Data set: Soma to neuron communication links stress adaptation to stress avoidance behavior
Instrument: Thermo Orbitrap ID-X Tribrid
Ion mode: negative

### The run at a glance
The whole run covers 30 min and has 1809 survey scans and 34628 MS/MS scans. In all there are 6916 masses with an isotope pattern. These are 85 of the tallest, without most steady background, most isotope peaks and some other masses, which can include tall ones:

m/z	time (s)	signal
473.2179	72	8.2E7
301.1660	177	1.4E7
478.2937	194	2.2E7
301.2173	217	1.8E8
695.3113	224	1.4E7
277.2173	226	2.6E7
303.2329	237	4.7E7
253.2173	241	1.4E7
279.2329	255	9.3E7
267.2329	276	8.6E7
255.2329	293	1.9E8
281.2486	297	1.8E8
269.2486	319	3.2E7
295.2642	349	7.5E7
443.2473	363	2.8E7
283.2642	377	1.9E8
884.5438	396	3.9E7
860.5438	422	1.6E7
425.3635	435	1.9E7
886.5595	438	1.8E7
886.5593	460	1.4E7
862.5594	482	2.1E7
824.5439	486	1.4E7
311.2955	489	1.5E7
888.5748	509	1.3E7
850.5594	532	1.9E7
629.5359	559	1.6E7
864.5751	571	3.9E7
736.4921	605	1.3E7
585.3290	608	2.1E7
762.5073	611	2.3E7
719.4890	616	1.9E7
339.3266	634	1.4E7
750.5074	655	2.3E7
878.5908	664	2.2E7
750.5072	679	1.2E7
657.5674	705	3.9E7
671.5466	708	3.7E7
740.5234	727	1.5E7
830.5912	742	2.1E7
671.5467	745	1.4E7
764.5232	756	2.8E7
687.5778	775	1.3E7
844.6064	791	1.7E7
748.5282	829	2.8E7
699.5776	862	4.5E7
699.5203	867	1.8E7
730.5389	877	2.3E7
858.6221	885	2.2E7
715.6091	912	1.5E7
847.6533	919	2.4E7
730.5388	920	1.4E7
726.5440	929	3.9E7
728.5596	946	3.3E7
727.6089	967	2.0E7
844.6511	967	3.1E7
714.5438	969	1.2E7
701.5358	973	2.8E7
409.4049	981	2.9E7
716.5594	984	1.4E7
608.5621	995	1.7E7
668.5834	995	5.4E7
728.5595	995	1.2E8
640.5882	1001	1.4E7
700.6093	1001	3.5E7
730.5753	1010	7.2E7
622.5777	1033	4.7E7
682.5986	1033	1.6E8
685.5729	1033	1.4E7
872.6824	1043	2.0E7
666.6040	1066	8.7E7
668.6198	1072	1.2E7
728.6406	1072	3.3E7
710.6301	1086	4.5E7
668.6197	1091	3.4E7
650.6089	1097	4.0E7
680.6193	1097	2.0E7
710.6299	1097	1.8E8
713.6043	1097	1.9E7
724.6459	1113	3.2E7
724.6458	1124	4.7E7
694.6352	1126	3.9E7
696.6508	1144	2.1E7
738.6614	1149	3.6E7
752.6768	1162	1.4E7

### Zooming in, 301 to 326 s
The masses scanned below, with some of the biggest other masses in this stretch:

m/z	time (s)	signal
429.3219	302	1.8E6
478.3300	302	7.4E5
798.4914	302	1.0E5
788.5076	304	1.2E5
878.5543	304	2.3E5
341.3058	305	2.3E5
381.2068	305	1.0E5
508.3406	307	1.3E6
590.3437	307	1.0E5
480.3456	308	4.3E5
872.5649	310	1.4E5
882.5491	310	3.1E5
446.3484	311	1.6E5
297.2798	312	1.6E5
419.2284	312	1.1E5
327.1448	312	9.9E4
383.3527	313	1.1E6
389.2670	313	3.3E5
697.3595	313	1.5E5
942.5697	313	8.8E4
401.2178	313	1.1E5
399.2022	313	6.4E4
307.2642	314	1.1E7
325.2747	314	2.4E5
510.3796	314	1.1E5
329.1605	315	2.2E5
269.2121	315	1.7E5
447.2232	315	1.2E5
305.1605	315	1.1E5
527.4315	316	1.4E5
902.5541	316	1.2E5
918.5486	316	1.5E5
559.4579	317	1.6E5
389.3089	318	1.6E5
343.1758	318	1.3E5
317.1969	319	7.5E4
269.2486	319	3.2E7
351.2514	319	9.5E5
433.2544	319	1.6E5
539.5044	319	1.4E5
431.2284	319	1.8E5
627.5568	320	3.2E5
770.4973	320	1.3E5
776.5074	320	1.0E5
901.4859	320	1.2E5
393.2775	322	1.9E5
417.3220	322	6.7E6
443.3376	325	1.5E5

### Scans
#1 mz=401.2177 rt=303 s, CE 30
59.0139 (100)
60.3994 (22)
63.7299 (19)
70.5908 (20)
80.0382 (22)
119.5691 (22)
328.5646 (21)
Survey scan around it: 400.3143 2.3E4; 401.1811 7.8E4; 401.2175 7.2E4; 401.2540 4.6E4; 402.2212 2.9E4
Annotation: Ion formula C20H33O8-; adduct and structure open. This scan alone may not settle the call. Some main peaks are unassigned, so the spectrum may be mixed. The spectrum may be mixed.

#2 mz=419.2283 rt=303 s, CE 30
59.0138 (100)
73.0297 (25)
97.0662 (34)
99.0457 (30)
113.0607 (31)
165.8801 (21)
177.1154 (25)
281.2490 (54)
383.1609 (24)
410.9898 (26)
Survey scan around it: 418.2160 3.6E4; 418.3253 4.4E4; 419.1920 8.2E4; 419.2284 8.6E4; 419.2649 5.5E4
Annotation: Ion formula C20H35O9-; adduct and structure open. This scan alone may not settle the call. The spectrum may be mixed.

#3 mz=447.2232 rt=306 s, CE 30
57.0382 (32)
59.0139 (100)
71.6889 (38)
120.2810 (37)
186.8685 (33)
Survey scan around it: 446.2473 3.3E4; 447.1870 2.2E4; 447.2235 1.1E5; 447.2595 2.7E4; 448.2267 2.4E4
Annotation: Best ion formula, uncertain: C21H35O10-. Some main peaks are unassigned, so the spectrum may be mixed.

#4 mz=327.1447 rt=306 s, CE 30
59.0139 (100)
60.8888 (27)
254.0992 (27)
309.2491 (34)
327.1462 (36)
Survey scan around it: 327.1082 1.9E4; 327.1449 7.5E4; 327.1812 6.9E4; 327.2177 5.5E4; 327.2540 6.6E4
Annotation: Best ion formula, uncertain: C16H23O7-. The spectrum may be mixed.

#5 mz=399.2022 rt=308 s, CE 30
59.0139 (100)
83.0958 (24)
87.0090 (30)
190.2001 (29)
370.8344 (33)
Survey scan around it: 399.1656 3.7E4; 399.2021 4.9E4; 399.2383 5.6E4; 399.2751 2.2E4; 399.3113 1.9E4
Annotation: Fragments: 87.0090 C3H3O3-, 59.0139 C2H3O2-. Ion formula C20H31O8-; adduct and structure open.

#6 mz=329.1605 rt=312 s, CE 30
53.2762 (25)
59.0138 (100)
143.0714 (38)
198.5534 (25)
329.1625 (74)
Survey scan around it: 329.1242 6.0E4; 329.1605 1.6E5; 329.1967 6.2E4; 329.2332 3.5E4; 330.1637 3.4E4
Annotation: Best ion formula, uncertain: C16H25O7-. This scan alone may not settle the call. The spectrum may be mixed.

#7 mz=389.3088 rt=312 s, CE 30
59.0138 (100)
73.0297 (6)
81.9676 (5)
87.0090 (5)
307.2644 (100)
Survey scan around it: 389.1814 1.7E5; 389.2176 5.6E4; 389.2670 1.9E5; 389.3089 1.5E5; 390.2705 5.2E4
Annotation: Ranked ion formulas (unconfirmed): C22H45O3S- 0.61. Top candidate: [M-H]- of C22H46O3S. Under C22H45O3S-: assigned ions: 307.2644 C20H35O2-, 73.0297 C3H5O2-, 59.0138 C2H3O2-. The spectrum may be mixed.

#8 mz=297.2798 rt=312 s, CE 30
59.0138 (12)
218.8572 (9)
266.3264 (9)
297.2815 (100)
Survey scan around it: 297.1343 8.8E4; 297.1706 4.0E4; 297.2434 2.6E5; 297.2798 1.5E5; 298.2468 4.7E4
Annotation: Best ion formula, uncertain: C19H37O2-. The spectrum may be mixed.

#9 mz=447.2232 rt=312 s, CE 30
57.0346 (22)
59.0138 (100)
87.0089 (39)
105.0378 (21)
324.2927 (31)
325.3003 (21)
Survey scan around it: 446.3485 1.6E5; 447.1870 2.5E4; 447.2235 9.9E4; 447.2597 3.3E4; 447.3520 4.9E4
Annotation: Assigned ions: 87.0089 C3H3O3-, 59.0138 C2H3O2-, 57.0346 C3H5O-. Ion formula C21H35O10-; adduct and structure open.

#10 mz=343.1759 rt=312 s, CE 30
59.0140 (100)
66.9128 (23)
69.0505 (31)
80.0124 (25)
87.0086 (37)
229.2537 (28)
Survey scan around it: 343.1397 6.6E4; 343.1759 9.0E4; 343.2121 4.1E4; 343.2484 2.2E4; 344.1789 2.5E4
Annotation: Fragment formulas: 87.0086 C3H3O3-, 59.0140 C2H3O2-. Best ion formula, uncertain: C17H27O7-. The spectrum may be mixed.

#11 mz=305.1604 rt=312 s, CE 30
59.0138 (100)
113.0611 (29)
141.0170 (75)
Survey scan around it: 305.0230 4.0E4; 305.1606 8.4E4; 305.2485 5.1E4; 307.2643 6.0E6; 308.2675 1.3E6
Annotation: Best ion formula, uncertain: C14H25O7-. This scan alone may not settle the call. The spectrum may be mixed.

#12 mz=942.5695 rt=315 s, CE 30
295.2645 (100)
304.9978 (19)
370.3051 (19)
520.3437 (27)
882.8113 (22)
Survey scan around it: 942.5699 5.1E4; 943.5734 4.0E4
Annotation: Best ion formula, uncertain: C49H85NO14P-. This ion alone may not settle the call.

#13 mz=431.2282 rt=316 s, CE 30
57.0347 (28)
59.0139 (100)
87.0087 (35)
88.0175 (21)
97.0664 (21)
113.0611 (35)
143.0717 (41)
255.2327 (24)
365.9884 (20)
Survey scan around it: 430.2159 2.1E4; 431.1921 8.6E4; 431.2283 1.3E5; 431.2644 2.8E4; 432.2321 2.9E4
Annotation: Assigned product ions: 143.0717 C7H11O3-, 113.0611 C6H9O2-, 87.0087 C3H3O3-, 59.0139 C2H3O2-. Ion formula C21H35O9-; adduct and structure open.

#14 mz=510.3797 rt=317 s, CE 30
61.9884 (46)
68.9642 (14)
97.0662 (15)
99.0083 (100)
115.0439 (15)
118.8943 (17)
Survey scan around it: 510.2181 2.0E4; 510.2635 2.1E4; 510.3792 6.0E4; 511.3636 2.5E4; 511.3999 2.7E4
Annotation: Ranked ion formulas (unconfirmed): C29H52NO6- 0.88. Under C29H52NO6-: fragments: 99.0083 C4H3O3-, 97.0662 C6H9O-.

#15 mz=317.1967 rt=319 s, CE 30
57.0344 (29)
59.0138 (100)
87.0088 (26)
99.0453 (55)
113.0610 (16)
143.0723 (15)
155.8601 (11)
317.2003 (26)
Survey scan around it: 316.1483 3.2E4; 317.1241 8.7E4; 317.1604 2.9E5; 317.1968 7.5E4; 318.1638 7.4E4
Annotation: Assigned ions: 99.0453 C5H7O2-, 59.0138 C2H3O2-. Ion formula C16H29O6-; adduct and structure open.

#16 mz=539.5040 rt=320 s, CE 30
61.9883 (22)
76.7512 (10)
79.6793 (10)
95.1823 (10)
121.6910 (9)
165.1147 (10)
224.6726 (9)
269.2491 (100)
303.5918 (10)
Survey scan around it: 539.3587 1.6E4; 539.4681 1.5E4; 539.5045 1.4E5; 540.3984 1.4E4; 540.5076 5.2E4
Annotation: Ion formula C34H67O4-; adduct and structure open.

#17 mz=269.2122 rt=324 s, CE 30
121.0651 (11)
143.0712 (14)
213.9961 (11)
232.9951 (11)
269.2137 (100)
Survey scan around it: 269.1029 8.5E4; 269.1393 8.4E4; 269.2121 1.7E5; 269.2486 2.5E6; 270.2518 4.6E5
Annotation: Assigned product ions: 143.0712 C7H11O3-, 121.0651 C8H9O-. Ion formula C16H29O3-; adduct and structure open.

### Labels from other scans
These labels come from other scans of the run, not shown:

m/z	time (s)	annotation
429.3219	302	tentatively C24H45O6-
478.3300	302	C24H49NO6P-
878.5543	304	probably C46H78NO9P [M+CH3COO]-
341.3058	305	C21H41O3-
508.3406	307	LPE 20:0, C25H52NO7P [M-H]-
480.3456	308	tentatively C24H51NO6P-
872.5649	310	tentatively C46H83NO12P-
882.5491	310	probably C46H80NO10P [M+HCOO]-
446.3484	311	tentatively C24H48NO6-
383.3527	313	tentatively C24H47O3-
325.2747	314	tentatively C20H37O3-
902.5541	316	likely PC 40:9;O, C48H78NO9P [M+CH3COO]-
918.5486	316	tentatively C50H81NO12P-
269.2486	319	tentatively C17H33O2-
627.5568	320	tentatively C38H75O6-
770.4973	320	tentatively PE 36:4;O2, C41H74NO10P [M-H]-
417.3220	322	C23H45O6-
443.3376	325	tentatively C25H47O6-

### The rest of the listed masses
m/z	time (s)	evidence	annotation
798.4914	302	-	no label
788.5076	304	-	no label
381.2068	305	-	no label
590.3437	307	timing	probably [M-H+CH3COONa]- of the molecule that gives 508.3406 (LPE 20:0)
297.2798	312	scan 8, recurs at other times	tentatively C19H37O2- (the spectrum may be mixed) (perhaps background, or a peak's tail)
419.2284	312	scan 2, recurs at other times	probably C20H35O9- (the spectrum may be mixed) (perhaps background, or a peak's tail)
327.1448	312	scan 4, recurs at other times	tentatively C16H23O7- (the spectrum may be mixed) (perhaps background, or a peak's tail)
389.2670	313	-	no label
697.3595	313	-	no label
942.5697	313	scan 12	tentatively C49H85NO14P-
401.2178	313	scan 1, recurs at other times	probably C20H33O8- (the spectrum may be mixed) (perhaps background, or a peak's tail)
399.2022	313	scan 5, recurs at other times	C20H31O8- (perhaps background, or a peak's tail)
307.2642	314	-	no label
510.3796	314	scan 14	no label
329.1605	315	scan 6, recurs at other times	tentatively C16H25O7- (the spectrum may be mixed) (perhaps background, or a peak's tail)
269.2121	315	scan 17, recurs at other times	C16H29O3- (perhaps background, or a peak's tail)
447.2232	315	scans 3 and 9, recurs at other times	tentatively C21H35O10- (the spectrum may be mixed) (perhaps background, or a peak's tail)
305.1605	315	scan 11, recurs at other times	tentatively C14H25O7- (the spectrum may be mixed) (perhaps background, or a peak's tail)
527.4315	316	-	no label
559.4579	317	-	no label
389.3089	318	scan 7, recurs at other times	no label (perhaps background, or a peak's tail)
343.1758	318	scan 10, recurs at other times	tentatively C17H27O7- (the spectrum may be mixed) (perhaps background, or a peak's tail)
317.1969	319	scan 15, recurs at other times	C16H29O6- (perhaps background, or a peak's tail)
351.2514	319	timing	probably [M-H+CH3COONa]- of the molecule that gives 269.2486 (tentatively C17H34O2)
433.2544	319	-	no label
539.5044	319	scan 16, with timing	probably [2M-H]- of the molecule that gives 269.2486 (tentatively C17H34O2)
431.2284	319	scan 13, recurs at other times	C21H35O9- (perhaps background, or a peak's tail)
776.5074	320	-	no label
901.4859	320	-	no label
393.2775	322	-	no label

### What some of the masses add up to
- At 307 s, 2 masses probably come from one molecule, LPE 20:0 (C25H52NO7P): 508.3406 [M-H]- and 590.3437 [M-H+CH3COONa]-.
- At 319 s, 3 masses probably come from one molecule, C17H34O2: 269.2486 [M-H]-, 351.2514 [M-H+CH3COONa]- and 539.5044 [2M-H]-.